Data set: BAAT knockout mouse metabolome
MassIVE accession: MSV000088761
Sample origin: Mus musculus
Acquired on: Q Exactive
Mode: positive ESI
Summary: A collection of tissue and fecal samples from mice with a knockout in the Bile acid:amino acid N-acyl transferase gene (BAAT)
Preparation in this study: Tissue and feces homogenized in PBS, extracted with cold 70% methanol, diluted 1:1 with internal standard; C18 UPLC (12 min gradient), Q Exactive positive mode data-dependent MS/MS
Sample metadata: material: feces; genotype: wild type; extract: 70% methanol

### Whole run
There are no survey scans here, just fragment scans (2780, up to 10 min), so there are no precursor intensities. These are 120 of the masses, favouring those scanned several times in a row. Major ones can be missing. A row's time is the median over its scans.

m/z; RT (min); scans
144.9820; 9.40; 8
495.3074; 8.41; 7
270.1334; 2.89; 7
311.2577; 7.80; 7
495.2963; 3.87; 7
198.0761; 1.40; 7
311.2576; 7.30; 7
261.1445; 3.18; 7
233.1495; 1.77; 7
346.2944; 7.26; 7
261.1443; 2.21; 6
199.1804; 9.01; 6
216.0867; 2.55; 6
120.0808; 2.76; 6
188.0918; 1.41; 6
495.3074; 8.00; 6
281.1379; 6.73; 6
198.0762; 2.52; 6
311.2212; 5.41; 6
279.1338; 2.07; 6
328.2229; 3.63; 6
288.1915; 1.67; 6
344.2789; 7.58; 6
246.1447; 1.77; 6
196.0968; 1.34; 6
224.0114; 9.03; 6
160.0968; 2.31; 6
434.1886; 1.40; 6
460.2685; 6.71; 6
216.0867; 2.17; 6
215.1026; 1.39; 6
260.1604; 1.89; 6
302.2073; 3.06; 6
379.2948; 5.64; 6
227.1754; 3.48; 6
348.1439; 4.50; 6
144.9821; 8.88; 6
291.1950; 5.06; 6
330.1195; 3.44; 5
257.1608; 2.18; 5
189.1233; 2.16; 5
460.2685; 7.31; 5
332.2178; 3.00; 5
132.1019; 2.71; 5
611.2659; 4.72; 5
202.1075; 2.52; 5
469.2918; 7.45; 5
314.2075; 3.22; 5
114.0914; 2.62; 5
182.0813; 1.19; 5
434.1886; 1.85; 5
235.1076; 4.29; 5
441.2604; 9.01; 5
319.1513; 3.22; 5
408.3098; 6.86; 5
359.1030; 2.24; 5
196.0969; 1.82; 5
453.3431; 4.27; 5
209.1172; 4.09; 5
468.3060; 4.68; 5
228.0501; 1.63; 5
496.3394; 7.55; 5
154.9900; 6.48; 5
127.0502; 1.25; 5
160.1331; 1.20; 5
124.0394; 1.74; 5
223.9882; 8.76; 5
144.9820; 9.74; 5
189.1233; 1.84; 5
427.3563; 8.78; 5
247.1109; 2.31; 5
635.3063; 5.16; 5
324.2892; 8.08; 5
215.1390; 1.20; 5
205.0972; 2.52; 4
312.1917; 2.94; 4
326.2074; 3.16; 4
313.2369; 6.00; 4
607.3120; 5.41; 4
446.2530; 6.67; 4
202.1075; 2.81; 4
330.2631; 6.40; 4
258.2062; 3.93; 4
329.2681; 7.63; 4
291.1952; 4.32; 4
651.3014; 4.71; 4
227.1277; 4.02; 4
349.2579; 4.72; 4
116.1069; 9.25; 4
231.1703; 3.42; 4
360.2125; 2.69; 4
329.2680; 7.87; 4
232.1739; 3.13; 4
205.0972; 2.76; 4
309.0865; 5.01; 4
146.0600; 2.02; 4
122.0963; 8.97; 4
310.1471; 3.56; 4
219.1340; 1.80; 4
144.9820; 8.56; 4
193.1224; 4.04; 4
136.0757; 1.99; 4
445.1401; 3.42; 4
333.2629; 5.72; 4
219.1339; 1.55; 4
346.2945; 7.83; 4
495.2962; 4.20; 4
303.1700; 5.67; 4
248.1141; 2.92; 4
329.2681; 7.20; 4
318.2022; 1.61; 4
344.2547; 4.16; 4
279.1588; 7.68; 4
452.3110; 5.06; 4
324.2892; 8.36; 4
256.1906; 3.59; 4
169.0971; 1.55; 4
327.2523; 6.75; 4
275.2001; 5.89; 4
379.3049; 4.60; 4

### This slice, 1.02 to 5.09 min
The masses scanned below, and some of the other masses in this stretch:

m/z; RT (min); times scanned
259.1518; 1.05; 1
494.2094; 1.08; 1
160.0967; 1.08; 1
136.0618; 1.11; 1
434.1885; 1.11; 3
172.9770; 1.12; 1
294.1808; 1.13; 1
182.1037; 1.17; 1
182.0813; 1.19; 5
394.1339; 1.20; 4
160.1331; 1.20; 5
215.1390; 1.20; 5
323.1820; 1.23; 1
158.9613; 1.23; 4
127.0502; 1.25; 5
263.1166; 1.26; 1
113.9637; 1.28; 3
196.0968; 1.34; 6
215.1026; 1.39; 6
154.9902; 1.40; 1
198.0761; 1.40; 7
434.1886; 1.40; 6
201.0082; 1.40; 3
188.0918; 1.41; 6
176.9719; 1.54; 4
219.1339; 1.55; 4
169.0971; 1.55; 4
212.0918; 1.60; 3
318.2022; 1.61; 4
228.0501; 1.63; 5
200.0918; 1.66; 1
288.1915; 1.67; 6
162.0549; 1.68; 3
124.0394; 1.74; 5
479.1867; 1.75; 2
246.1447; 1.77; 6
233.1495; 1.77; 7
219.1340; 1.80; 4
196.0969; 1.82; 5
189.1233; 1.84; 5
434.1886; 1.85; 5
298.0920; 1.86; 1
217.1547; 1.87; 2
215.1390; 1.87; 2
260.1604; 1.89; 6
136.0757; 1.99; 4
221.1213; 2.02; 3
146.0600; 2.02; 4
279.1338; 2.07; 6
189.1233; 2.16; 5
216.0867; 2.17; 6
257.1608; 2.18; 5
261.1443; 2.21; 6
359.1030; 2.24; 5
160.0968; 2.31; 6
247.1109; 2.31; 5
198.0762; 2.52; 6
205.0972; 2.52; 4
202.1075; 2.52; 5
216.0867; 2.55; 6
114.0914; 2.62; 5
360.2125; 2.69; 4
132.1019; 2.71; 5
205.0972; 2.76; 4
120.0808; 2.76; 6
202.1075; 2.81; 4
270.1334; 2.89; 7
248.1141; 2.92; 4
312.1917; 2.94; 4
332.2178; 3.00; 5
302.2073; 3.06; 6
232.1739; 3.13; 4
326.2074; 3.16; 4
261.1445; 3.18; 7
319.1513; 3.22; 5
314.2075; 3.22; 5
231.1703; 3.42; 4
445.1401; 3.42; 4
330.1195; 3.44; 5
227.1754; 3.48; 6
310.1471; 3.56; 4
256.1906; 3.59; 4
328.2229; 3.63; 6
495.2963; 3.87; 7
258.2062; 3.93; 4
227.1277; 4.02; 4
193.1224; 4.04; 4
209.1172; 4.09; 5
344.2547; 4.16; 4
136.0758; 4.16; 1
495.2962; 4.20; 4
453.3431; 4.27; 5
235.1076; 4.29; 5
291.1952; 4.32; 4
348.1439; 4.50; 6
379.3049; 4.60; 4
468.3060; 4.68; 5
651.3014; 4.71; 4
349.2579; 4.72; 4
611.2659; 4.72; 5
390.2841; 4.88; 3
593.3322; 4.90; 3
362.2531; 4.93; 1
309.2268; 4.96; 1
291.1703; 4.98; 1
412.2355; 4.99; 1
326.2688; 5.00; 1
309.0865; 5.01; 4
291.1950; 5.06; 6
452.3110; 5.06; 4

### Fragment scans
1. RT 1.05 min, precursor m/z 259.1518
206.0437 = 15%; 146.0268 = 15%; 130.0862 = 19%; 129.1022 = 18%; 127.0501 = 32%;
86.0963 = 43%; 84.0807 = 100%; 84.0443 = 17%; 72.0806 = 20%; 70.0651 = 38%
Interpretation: Small ions: 129.1022 C6H13N2O+, 86.0963 C5H12N+, 84.0807 C5H10N+, 84.0443 C4H6NO+, 72.0806 C4H10N+, 70.0651 C4H8N+. Often a marker: 86.0963 (leucine or isoleucine immonium), 84.0807 (lysine or pipecolate immonium), 84.0443 (glutamate or glutamine fragment); isomers are possible. Formula: undetermined. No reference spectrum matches.

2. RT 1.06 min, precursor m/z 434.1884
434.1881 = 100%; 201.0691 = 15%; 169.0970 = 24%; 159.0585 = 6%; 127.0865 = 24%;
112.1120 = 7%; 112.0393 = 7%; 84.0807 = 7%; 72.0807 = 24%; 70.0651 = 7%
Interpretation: Ion C17H32N5O4S2+, likely [M+H]+ of C17H31N5O4S2; structure open. Likely class: Carboxylic acids and derivatives.
Peak formulas, by exact mass: m/z 70.0651 C4H8N+; m/z 72.0807 C4H10N+; m/z 84.0807 C5H10N+; m/z 112.0393 C5H6NO2+; m/z 112.1120 C7H14N+; m/z 127.0865 C6H11N2O+; m/z 159.0585 C6H11N2OS+; m/z 169.0970 C8H13N2O2+; m/z 434.1881 C17H32N5O4S2+ precursor

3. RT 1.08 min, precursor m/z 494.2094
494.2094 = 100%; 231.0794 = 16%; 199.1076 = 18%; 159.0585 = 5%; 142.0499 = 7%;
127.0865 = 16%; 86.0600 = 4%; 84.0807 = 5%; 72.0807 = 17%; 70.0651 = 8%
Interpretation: Small ions: 142.0499 C6H8NO3+, 127.0865 C6H11N2O+, 86.0600 C4H8NO+, 84.0807 C5H10N+, 72.0807 C4H10N+, 70.0651 C4H8N+. Often a marker: 84.0807 (lysine or pipecolate immonium), 70.0651 (proline immonium); isomers are possible. Candidate ion formulas, none certain: C27H32N3O4S+, score 0.21. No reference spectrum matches.

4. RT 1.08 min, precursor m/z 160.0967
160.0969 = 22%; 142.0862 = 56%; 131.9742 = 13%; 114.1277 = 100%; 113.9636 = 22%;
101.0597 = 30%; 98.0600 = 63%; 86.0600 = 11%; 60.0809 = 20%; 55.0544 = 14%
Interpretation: Ion C7H14NO3+, likely [M+H]+ of C7H13NO3; structure open.
Peak formulas, by exact mass: m/z 55.0544 C4H7+; m/z 60.0809 C3H10N+; m/z 86.0600 C4H8NO+; m/z 98.0600 C5H8NO+; m/z 101.0597 C5H9O2+; m/z 142.0862 C7H12NO2+; m/z 160.0969 C7H14NO3+ precursor
Chance of each structure for C7H13NO3 [M+H]+: 1-(2,3-dihydroxypropyl)pyrrolidin-2-one, O=C1CCCN1CC(O)CO (in silico) (12%); something else (88%)

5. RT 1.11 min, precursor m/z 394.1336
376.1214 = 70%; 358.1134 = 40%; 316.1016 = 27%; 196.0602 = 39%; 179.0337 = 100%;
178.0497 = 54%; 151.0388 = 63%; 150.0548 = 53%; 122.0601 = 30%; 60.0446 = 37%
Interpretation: Tentatively CC(=O)NC1C(O)CC(O)(C(=O)O)OC1C(OC(C)=O)C(O)COC(C)=O or a related isomer (C15H23NO11, [M+H]+).
Peak formulas, by exact mass: m/z 60.0446 C2H6NO+; m/z 122.0601 C7H8NO+; m/z 150.0548 C8H8NO2+; m/z 151.0388 C8H7O3+; m/z 178.0497 C9H8NO3+; m/z 179.0337 C9H7O4+; m/z 196.0602 C9H10NO4+; m/z 316.1016 C13H18NO8+; m/z 358.1134 C15H20NO9+
Chance of each structure for C15H23NO11 [M+H]+: CC(=O)NC1C(O)CC(O)(C(=O)O)OC1C(OC(C)=O)C(O)COC(C)=O (20%); CC(=O)NC1C(O)CC(O)(C(=O)O)OC1C(O)C(COC(C)=O)OC(C)=O (14%); CC(=O)NC(C(O)CC(=O)C(=O)O)C(O)C(OC(C)=O)C(O)COC(C)=O (6%); CC(=O)NC(C(O)CC(=O)C(=O)O)C(O)C(O)C(COC(C)=O)OC(C)=O (4%); something else (56%)

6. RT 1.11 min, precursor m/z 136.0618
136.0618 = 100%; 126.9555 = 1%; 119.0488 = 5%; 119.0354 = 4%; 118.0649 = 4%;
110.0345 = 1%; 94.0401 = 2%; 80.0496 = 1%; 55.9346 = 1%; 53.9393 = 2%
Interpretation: The ion is C5H6N5+.

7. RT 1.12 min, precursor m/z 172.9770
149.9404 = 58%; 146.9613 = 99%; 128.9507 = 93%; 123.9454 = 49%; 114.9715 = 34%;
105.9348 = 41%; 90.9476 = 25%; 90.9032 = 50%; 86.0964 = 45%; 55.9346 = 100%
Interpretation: Likely inorganic or metal-containing ion.

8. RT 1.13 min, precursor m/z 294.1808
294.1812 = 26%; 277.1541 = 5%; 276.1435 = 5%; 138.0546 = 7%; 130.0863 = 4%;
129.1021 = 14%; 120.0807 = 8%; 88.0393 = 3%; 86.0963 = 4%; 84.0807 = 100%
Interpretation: Tentatively Lysylphenylalanine, NCCCCC(N)C(=O)NC(Cc1ccccc1)C(=O)O or a related isomer (C15H23N3O3, [M+H]+). Likely class: Carboxylic acids and derivatives.
Peak formulas, by exact mass: m/z 84.0807 C5H10N+; m/z 86.0963 C5H12N+; m/z 120.0807 C8H10N+; m/z 129.1021 C6H13N2O+; m/z 138.0546 C7H8NO2+; m/z 277.1541 C15H21N2O3+; m/z 294.1812 C15H24N3O3+ precursor

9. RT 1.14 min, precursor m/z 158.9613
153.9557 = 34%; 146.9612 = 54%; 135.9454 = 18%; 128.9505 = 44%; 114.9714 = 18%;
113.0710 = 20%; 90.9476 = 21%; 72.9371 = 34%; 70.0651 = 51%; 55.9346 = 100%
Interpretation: Likely salt cluster ion.

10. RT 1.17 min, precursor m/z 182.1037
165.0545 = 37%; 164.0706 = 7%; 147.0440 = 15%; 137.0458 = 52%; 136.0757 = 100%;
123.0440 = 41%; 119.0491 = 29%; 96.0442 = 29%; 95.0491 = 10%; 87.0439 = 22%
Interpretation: Mass differences fit C2H7N to 137.0458. Small ions: 137.0458 C5H5N4O+, 136.0757 C8H10NO+, 123.0440 C7H7O2+. Often a marker: 136.0757 (tyrosine immonium); isomers are possible. Formula: undetermined. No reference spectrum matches.

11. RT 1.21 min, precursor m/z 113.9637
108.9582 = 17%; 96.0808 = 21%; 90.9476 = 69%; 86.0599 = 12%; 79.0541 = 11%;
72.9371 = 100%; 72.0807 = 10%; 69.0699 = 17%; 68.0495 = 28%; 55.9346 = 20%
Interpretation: Probably not a sample metabolite as such: iron adduct ion, FeC2H4NO+.

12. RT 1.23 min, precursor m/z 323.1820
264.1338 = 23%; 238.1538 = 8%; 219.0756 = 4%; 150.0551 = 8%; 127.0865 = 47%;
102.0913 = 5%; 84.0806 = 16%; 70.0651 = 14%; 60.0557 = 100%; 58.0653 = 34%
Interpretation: Best ion formula, uncertain: C14H23N6O3+.
Peak formulas, by exact mass: m/z 58.0653 C3H8N+; m/z 70.0651 C4H8N+; m/z 84.0806 C5H10N+; m/z 102.0913 C5H12NO+; m/z 127.0865 C6H11N2O+; m/z 150.0551 C8H8NO2+; m/z 219.0756 C11H11N2O3+; m/z 264.1338 C13H18N3O3+

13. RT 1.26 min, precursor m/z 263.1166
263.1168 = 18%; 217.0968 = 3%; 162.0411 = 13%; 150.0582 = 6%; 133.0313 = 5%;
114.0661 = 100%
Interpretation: Tentatively CSCCC(NC(=O)CN(C)C(=N)N)C(=O)O or a related isomer (C9H18N4O3S, [M+H]+).
Peak formulas, by exact mass: m/z 114.0661 C4H8N3O+; m/z 133.0313 C5H9O2S+; m/z 150.0582 C5H12NO2S+; m/z 263.1168 C9H19N4O3S+ precursor

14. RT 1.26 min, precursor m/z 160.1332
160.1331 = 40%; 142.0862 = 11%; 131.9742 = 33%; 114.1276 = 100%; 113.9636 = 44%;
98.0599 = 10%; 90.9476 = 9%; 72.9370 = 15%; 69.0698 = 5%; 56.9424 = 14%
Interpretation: The ion is C8H18NO2+.

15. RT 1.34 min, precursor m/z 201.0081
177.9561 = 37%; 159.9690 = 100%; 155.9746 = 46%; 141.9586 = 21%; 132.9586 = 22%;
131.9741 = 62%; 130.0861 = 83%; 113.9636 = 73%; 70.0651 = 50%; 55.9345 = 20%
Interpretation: Likely inorganic or metal-containing ion.

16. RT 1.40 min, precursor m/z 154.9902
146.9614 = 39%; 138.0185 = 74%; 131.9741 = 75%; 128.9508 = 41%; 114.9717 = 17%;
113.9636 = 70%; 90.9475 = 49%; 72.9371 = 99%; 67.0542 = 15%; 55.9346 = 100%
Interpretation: Likely inorganic or metal-containing ion.

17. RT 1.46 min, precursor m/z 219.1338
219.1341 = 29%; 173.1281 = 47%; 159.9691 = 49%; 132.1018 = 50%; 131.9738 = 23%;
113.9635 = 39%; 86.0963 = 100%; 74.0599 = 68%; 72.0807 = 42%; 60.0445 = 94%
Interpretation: Likely Serylleucine, CC(C)CC(NC(=O)C(N)CO)C(=O)O or a close isomer (C9H18N2O4, [M+H]+). Likely class: Carboxylic acids and derivatives.
Peak formulas, by exact mass: m/z 60.0445 C2H6NO+; m/z 72.0807 C4H10N+; m/z 74.0599 C3H8NO+; m/z 86.0963 C5H12N+; m/z 132.1018 C6H14NO2+; m/z 173.1281 C8H17N2O2+; m/z 219.1341 C9H19N2O4+ precursor
Chance of each structure for C9H18N2O4 [M+H]+: Serylleucine, CC(C)CC(NC(=O)C(N)CO)C(=O)O (47%); Ser-Ile, CCC(C)C(NC(=O)C(N)CO)C(=O)O (9%); something else (44%)

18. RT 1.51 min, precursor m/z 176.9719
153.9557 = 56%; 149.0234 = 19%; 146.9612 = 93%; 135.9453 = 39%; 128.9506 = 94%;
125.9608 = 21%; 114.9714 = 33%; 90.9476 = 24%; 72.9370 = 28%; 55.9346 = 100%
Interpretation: Likely inorganic or metal-containing ion.

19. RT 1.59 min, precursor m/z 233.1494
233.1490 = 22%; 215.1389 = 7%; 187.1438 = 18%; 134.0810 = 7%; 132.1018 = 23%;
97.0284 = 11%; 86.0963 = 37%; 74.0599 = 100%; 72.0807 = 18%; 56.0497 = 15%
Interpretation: Ion C10H21N2O4+, likely [M+H]+ of C10H20N2O4; structure open. Likely class: Carboxylic acids and derivatives.
Peak formulas, by exact mass: m/z 56.0497 C3H6N+; m/z 72.0807 C4H10N+; m/z 74.0599 C3H8NO+; m/z 86.0963 C5H12N+; m/z 97.0284 C5H5O2+; m/z 132.1018 C6H14NO2+; m/z 134.0810 C5H12NO3+; m/z 187.1438 C9H19N2O2+; m/z 215.1389 C10H19N2O3+; m/z 233.1490 C10H21N2O4+ precursor

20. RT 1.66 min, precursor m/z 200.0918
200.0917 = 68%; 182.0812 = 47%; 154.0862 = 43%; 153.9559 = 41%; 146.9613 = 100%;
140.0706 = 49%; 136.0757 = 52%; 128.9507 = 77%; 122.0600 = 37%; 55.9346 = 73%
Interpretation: The ion is C9H14NO4+. A better scan would help confirm this. Some main peaks are unassigned, so the spectrum may be mixed.

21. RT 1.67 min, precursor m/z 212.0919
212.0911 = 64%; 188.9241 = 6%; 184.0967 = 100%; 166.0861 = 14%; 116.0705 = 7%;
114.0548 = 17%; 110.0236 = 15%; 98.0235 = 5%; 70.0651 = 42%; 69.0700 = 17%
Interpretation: Tentatively 1-(4-carboxybutanoyl)pyrrolidine-2-carboxylic acid, O=C(O)CCCC(=O)N1CCCC1C(=O)O (C10H15NO5, [M+H-H2O]+).
Peak formulas, by exact mass: m/z 69.0700 C5H9+; m/z 70.0651 C4H8N+; m/z 98.0235 C4H4NO2+; m/z 110.0236 C5H4NO2+; m/z 114.0548 C5H8NO2+; m/z 116.0705 C5H10NO2+; m/z 166.0861 C9H12NO2+; m/z 184.0967 C9H14NO3+; m/z 212.0911 C10H14NO4+ precursor
Chance of each structure for C10H15NO5 [M+H-H2O]+: 1-(4-carboxybutanoyl)pyrrolidine-2-carboxylic acid, O=C(O)CCCC(=O)N1CCCC1C(=O)O (64%); something else (36%)

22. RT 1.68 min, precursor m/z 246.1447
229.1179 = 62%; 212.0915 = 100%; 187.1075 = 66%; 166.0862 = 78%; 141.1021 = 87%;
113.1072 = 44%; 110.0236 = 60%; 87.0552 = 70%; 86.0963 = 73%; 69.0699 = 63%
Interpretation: Ion C10H20N3O4+, likely [M+H]+ of C10H19N3O4; structure open.
Peak formulas, by exact mass: m/z 69.0699 C5H9+; m/z 86.0963 C5H12N+; m/z 87.0552 C3H7N2O+; m/z 110.0236 C5H4NO2+; m/z 113.1072 C6H13N2+; m/z 141.1021 C7H13N2O+; m/z 166.0862 C9H12NO2+; m/z 187.1075 C8H15N2O3+; m/z 229.1179 C10H17N2O4+
Chance of each structure for C10H19N3O4 [M+H]+: Asparaginyl-Isoleucine, CCC(C)C(NC(=O)C(N)CC(N)=O)C(=O)O (18%); Asn-Leu, CC(C)CC(NC(=O)C(N)CC(N)=O)C(=O)O (4%); something else (78%)

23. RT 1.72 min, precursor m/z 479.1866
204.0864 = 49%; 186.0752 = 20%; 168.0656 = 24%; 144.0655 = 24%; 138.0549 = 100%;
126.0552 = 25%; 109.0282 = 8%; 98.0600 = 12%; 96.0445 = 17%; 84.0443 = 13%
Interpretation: Likely (NAG)(NAM)-None, CC(=O)NC1C(OC2C(CO)OC(O)C(NC(C)=O)C2OC(C)C(=O)O)OC(CO)C(O)C1O or a close isomer (C19H32N2O13, [M+H-H2O]+). Likely class: Organooxygen compounds.
Peak formulas, by exact mass: m/z 84.0443 C4H6NO+; m/z 96.0445 C5H6NO+; m/z 98.0600 C5H8NO+; m/z 109.0282 C6H5O2+; m/z 126.0552 C6H8NO2+; m/z 138.0549 C7H8NO2+; m/z 144.0655 C6H10NO3+; m/z 168.0656 C8H10NO3+; m/z 186.0752 C8H12NO4+; m/z 204.0864 C8H14NO5+
Chance of each structure: (NAG)(NAM)-None, CC(=O)NC1C(OC2C(CO)OC(O)C(NC(C)=O)C2OC(C)C(=O)O)OC(CO)C(O)C1O as [M+H-H2O]+ (48%); (NAG)(anNAM)-None, CC(=O)NC1C(OC2C3COC(O3)C(NC(C)=O)C2OC(C)C(=O)O)OC(CO)C(O)C1O as [M+H]+ (7%); beta-MurNAc-(1->4)-GlcpNAc, CC(=O)NC1C(O)OC(CO)C(OC2OC(CO)C(O)C(OC(C)C(=O)O)C2NC(C)=O)C1O as [M+H-H2O]+ (7%); CC(=O)NC1C(OC(=O)C(C)OC2C(O)C(CO)OC(O)C2NC(C)=O)OC(CO)C(O)C1O as [M+H-H2O]+ (3%); something else (35%)

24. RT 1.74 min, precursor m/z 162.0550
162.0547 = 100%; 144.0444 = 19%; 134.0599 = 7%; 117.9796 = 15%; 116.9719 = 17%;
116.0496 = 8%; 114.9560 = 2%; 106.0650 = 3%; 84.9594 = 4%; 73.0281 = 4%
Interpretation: Ion C9H8NO2+, likely [M+H]+ of C9H7NO2; structure open.

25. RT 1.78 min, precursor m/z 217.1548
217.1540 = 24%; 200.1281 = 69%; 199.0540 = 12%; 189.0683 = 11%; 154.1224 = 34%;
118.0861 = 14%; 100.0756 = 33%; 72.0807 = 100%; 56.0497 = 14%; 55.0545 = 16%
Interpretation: Tentatively 2-(5-aminopentanoylamino)-3-methylbutanoic acid, CC(C)C(NC(=O)CCCCN)C(=O)O (C10H20N2O3, [M+H]+). Likely class: Carboxylic acids and derivatives.
Peak formulas, by exact mass: m/z 55.0545 C4H7+; m/z 56.0497 C3H6N+; m/z 72.0807 C4H10N+; m/z 100.0756 C5H10NO+; m/z 118.0861 C5H12NO2+; m/z 154.1224 C9H16NO+; m/z 200.1281 C10H18NO3+; m/z 217.1540 C10H21N2O3+ precursor
Chance of each structure for C10H20N2O3 [M+H]+: 2-(5-aminopentanoylamino)-3-methylbutanoic acid, CC(C)C(NC(=O)CCCCN)C(=O)O (62%); 2-(5-aminopentanoylamino)pentanoic acid, CCCC(NC(=O)CCCCN)C(=O)O (5%); something else (33%)

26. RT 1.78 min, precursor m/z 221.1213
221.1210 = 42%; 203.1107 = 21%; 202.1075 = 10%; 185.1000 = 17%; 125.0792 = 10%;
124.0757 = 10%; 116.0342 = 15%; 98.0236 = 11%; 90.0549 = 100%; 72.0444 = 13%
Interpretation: [M+H]+ of C9H17NO5, probably pantothenic acid, CC(C)(CO)C(O)C(=O)NCCC(=O)O. What was isolated is the M+1 isotope of that ion.

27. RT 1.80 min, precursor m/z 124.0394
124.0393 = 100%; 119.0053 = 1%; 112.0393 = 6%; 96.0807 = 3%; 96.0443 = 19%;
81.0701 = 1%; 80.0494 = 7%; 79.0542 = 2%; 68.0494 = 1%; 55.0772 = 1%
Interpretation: Ion C6H6NO2+, likely [M+H]+ of C6H5NO2; structure open.
Peak formulas, by exact mass: m/z 68.0494 C4H6N+; m/z 80.0494 C5H6N+; m/z 96.0443 C5H6NO+; m/z 124.0393 C6H6NO2+ precursor

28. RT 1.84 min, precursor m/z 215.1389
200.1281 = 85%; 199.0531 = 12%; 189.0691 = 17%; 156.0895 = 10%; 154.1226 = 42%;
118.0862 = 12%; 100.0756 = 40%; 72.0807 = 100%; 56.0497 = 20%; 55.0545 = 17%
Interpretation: Ion C10H19N2O3+, likely [M+H]+ of C10H18N2O3; structure open. Likely class: Carboxylic acids and derivatives. A better scan would help confirm this.
Peak formulas, by exact mass: m/z 55.0545 C4H7+; m/z 56.0497 C3H6N+; m/z 72.0807 C4H10N+; m/z 100.0756 C5H10NO+; m/z 118.0862 C5H12NO2+; m/z 154.1226 C9H16NO+
Chance of each structure for C10H18N2O3 [M+H]+: 1-(5-aminopentanoyl)pyrrolidine-2-carboxylic acid, NCCCCC(=O)N1CCCC1C(=O)O (in silico) (16%); something else (84%)

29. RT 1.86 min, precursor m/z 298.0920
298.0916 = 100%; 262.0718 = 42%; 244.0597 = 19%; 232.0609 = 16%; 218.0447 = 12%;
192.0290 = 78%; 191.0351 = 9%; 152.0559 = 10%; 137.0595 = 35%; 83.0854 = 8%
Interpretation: Ion C13H16NO7+, likely [M+H]+ of C13H15NO7; structure open.
Peak formulas, by exact mass: m/z 83.0854 C6H11+; m/z 137.0595 C8H9O2+; m/z 152.0559 C4H10NO5+; m/z 192.0290 C9H6NO4+; m/z 218.0447 C11H8NO4+; m/z 232.0609 C12H10NO4+; m/z 244.0597 C13H10NO4+; m/z 298.0916 C13H16NO7+ precursor

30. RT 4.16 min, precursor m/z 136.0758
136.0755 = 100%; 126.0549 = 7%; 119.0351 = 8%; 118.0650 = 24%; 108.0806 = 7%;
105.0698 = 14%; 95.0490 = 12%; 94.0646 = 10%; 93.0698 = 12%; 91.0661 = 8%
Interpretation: The ion is C8H10NO+. Possibly formed in the source.
Peak formulas, by exact mass: m/z 93.0698 C7H9+; m/z 94.0646 C6H8N+; m/z 95.0490 C6H7O+; m/z 108.0806 C7H10N+; m/z 118.0650 C8H8N+; m/z 136.0755 C8H10NO+ precursor

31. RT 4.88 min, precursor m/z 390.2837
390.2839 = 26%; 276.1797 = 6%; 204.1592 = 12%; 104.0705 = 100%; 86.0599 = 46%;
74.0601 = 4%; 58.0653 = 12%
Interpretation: Best ion formula, uncertain: C20H40NO6+. A better scan would help confirm this.
Peak formulas, by exact mass: m/z 58.0653 C3H8N+; m/z 86.0599 C4H8NO+; m/z 104.0705 C4H10NO2+; m/z 204.1592 C10H22NO3+; m/z 276.1797 C13H26NO5+; m/z 390.2839 C20H40NO6+ precursor

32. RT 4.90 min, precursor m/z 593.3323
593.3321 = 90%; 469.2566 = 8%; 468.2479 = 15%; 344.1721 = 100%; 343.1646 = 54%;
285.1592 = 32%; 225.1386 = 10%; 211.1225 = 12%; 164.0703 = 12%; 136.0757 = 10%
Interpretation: Ion C33H45N4O6+, likely [M+H]+ of C33H44N4O6; structure open. Likely class: Tetrapyrroles and derivatives.
Peak formulas, by exact mass: m/z 136.0757 C8H10NO+; m/z 164.0703 C9H10NO2+; m/z 211.1225 C14H15N2+; m/z 225.1386 C15H17N2+; m/z 285.1592 C17H21N2O2+; m/z 343.1646 C19H23N2O4+; m/z 344.1721 C19H24N2O4+•; m/z 468.2479 C26H34N3O5+; m/z 593.3321 C33H45N4O6+ precursor
Chance of each structure for C33H44N4O6 [M+H]+: CCC1=C(C)C(CC2=NC(=Cc3[nH]c(CC4NC(=O)C(C)C4CC)c(C)c3CCC(=O)O)C(CCC(=O)O)=C2C)NC1=O (in silico) (17%); something else (83%)

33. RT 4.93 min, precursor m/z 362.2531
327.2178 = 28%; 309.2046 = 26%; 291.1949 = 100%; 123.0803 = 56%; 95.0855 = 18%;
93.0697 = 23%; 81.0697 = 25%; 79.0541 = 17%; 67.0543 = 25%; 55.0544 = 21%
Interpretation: Ion C18H36NO6+, likely [M+NH4]+ of C18H32O6; structure open.
Peak formulas, by exact mass: m/z 55.0544 C4H7+; m/z 67.0543 C5H7+; m/z 79.0541 C6H7+; m/z 81.0697 C6H9+; m/z 93.0697 C7H9+; m/z 95.0855 C7H11+; m/z 123.0803 C8H11O+; m/z 291.1949 C18H27O3+; m/z 309.2046 C18H29O4+
Chance of each structure for C18H32O6 [M+NH4]+: delta14-10-PhytoF, CCC(O)C=CC1OC(C(O)CCCCCCCC(=O)O)CC1O (12%); delta14-9-PhytoF, CCC(O)C=CC(O)C1CC(O)C(CCCCCCCC(=O)O)O1 (6%); FA 18:2+4O, CCC(O)C1CC(O)C(C=CC(O)CCCCCCCC(=O)O)O1 (6%); delta10-13-PhytoF, CCC1OC(C(O)C=CC(O)CCCCCCCC(=O)O)CC1O (5%); something else (71%)

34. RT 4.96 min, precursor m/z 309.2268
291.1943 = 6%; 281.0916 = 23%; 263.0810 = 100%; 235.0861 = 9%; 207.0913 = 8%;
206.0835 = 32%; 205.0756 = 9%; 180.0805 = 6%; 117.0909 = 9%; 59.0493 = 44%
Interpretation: Best ion formula, uncertain: C15H33O6+. Some main peaks are unassigned, so the spectrum may be mixed.

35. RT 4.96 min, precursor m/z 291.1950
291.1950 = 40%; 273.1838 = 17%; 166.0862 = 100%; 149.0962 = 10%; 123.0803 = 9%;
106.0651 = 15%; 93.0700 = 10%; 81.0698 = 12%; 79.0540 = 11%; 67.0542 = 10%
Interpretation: The ion is C18H27O3+. Possibly formed in the source. Some main peaks are unassigned, so the spectrum may be mixed.

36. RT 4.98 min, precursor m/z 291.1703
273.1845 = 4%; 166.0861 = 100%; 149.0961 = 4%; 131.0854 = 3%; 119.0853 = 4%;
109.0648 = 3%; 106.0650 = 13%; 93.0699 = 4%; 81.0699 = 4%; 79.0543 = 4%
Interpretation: Best ion formula, uncertain: C16H23N2O3+. This spectrum alone may not be enough to confirm it.
Peak formulas, by exact mass: m/z 79.0543 C6H7+; m/z 93.0699 C7H9+; m/z 106.0650 C7H8N+; m/z 166.0861 C9H12NO2+

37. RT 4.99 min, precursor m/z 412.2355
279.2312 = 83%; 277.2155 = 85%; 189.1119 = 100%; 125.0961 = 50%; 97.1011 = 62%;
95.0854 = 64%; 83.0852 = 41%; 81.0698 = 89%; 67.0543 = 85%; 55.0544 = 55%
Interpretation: Ion C18H38NO7S+, likely [M+NH4]+ of C18H34O7S; structure open.
Peak formulas, by exact mass: m/z 55.0544 C4H7+; m/z 67.0543 C5H7+; m/z 81.0698 C6H9+; m/z 83.0852 C6H11+; m/z 95.0854 C7H11+; m/z 97.1011 C7H13+; m/z 125.0961 C8H13O+; m/z 189.1119 C9H17O4+

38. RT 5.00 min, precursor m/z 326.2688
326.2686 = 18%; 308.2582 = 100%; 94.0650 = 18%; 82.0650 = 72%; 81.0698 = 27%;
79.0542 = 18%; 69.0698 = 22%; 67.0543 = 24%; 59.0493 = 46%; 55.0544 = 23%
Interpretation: Tentatively the lipid SPB 19:3;O3 (C19H35NO3, [M+H]+).
Peak formulas, by exact mass: m/z 55.0544 C4H7+; m/z 59.0493 C3H7O+; m/z 67.0543 C5H7+; m/z 69.0698 C5H9+; m/z 79.0542 C6H7+; m/z 81.0698 C6H9+; m/z 82.0650 C5H8N+; m/z 94.0650 C6H8N+; m/z 308.2582 C19H34NO2+; m/z 326.2686 C19H36NO3+ precursor

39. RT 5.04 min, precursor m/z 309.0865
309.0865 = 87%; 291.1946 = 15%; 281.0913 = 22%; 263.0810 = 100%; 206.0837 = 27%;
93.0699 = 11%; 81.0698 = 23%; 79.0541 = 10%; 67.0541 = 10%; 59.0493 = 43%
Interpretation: [M+H]+ of C17H12N2O4, probably Flazin, O=C(O)c1cc2c([nH]c3ccccc32)c(-c2ccc(CO)o2)n1. Likely class: Harmala alkaloids.
Peak formulas, by exact mass: m/z 67.0541 C5H7+; m/z 79.0541 C6H7+; m/z 206.0837 C14H10N2+•; m/z 263.0810 C16H11N2O2+; m/z 281.0913 C16H13N2O3+; m/z 309.0865 C17H13N2O4+ precursor
Chance of each structure for C17H12N2O4 [M+H]+: Flazin, O=C(O)c1cc2c([nH]c3ccccc32)c(-c2ccc(CO)o2)n1 (71%); something else (29%)

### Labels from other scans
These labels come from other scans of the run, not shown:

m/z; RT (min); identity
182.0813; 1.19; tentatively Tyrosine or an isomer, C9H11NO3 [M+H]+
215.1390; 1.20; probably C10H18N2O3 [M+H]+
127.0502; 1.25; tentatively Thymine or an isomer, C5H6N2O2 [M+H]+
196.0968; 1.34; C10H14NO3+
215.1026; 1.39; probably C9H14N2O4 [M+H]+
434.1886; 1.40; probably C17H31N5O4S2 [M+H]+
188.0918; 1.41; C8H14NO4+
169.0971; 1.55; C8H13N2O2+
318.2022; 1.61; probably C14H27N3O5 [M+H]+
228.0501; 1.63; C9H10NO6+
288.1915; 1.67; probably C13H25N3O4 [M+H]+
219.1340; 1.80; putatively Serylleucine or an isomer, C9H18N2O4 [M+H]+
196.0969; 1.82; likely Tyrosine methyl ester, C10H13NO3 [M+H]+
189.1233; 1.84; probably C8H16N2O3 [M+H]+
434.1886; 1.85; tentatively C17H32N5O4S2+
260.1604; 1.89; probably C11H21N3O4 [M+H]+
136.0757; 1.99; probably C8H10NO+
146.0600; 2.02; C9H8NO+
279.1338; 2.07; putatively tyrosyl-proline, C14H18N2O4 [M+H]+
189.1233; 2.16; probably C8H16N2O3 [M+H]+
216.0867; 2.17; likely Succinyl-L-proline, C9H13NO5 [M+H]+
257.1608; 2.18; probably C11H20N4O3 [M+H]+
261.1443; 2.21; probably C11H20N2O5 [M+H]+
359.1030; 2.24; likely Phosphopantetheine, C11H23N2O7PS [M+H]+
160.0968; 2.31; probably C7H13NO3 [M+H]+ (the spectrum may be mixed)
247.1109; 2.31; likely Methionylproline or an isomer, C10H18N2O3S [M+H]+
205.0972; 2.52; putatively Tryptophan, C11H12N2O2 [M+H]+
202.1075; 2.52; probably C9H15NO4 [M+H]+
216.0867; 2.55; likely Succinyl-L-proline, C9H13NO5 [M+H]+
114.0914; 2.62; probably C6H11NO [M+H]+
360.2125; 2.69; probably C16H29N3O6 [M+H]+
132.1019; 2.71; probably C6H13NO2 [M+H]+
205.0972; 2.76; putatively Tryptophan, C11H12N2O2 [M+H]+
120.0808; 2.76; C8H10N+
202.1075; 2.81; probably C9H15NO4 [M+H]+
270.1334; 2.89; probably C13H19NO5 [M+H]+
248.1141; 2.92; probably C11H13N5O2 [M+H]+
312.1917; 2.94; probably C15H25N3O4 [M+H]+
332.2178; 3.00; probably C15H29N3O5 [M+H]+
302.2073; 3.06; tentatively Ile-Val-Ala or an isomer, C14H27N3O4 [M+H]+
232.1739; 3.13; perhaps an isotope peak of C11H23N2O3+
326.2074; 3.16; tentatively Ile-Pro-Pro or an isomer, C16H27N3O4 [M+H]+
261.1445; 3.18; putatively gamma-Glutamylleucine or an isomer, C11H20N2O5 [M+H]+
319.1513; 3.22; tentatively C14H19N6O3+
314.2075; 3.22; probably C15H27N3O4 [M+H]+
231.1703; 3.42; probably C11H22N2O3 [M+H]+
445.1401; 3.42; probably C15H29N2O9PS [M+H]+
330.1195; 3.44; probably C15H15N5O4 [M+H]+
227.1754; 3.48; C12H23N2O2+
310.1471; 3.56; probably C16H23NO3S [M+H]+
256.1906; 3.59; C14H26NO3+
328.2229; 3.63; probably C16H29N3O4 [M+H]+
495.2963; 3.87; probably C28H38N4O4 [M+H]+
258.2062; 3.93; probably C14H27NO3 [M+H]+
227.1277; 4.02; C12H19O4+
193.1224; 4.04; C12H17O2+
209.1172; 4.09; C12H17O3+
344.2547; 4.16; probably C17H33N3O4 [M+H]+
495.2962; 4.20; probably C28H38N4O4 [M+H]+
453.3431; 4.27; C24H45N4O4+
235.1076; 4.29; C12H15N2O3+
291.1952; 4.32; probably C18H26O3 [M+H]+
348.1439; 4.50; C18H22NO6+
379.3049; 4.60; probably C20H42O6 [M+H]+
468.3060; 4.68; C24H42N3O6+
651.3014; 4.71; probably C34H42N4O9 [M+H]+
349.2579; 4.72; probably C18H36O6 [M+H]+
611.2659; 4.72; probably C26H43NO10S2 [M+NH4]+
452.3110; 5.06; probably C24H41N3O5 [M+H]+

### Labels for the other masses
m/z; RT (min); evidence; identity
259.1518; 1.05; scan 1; no label
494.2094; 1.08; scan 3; no label
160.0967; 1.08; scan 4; probably C7H13NO3 [M+H]+
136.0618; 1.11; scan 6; probably C5H6N5+
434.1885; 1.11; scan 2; probably C17H31N5O4S2 [M+H]+
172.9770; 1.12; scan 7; probably an inorganic or metal-containing ion
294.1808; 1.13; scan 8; tentatively Lysylphenylalanine or an isomer, C15H23N3O3 [M+H]+
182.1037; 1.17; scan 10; no label
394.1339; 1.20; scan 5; tentatively CC(=O)NC1C(O)CC(O)(C(=O)O)OC1C(OC(C)=O)C(O)COC(C)=O or an isomer, C15H23NO11 [M+H]+
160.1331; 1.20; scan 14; probably C8H18NO2+
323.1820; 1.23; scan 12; tentatively C14H23N6O3+
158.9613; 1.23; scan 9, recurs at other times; probably a salt cluster ion (perhaps background, or a peak's tail)
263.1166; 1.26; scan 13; tentatively CSCCC(NC(=O)CN(C)C(=N)N)C(=O)O or an isomer, C9H18N4O3S [M+H]+
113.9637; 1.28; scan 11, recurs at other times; probably an iron adduct ion (perhaps background, or a peak's tail)
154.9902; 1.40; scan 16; probably an inorganic or metal-containing ion
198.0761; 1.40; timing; probably [M+H-NH3]+ of the molecule that gives 215.1026 (C9H14N2O4)
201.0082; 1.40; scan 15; probably an inorganic or metal-containing ion
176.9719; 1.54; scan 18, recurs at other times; probably an inorganic or metal-containing ion (perhaps background, or a peak's tail)
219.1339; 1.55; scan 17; likely Serylleucine or an isomer, C9H18N2O4 [M+H]+
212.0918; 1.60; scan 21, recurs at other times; tentatively 1-(4-carboxybutanoyl)pyrrolidine-2-carboxylic acid, C10H15NO5 [M+H-H2O]+ (perhaps background, or a peak's tail)
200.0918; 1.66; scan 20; probably C9H14NO4+ (the spectrum may be mixed)
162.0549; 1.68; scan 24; probably C9H7NO2 [M+H]+
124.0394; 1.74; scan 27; probably C6H5NO2 [M+H]+
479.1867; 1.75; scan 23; likely (NAG)(NAM)-None or an isomer, C19H32N2O13 [M+H-H2O]+
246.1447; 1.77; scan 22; probably C10H19N3O4 [M+H]+
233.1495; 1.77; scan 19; probably C10H20N2O4 [M+H]+
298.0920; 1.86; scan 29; probably C13H15NO7 [M+H]+
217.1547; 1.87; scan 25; tentatively 2-(5-aminopentanoylamino)-3-methylbutanoic acid, C10H20N2O3 [M+H]+
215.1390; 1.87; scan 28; probably C10H18N2O3 [M+H]+
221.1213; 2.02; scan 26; perhaps an isotope peak of C9H18NO5+
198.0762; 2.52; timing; probably [M+H-H2O]+ of the molecule that gives 216.0867 (likely Succinyl-L-proline)
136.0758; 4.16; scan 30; C8H10NO+
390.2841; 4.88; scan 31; tentatively C20H40NO6+
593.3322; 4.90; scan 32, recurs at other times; probably C33H44N4O6 [M+H]+ (perhaps background, or a peak's tail)
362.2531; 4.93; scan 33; probably C18H32O6 [M+NH4]+
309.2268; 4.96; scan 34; tentatively C15H33O6+ (the spectrum may be mixed)
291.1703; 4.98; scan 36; tentatively C16H23N2O3+
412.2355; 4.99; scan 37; probably C18H34O7S [M+NH4]+
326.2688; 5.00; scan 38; tentatively SPB 19:3;O3, C19H35NO3 [M+H]+
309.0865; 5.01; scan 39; likely Flazin, C17H12N2O4 [M+H]+
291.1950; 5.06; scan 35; probably C18H27O3+ (the spectrum may be mixed)

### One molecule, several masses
- At 1.39 min, 2 masses probably come from one molecule, C9H14N2O4: 215.1026 [M+H]+ and 198.0761 [M+H-NH3]+.
- At 2.55 min, 2 masses probably come from one molecule, likely Succinyl-L-proline (C9H13NO5): 216.0867 [M+H]+ and 198.0762 [M+H-H2O]+.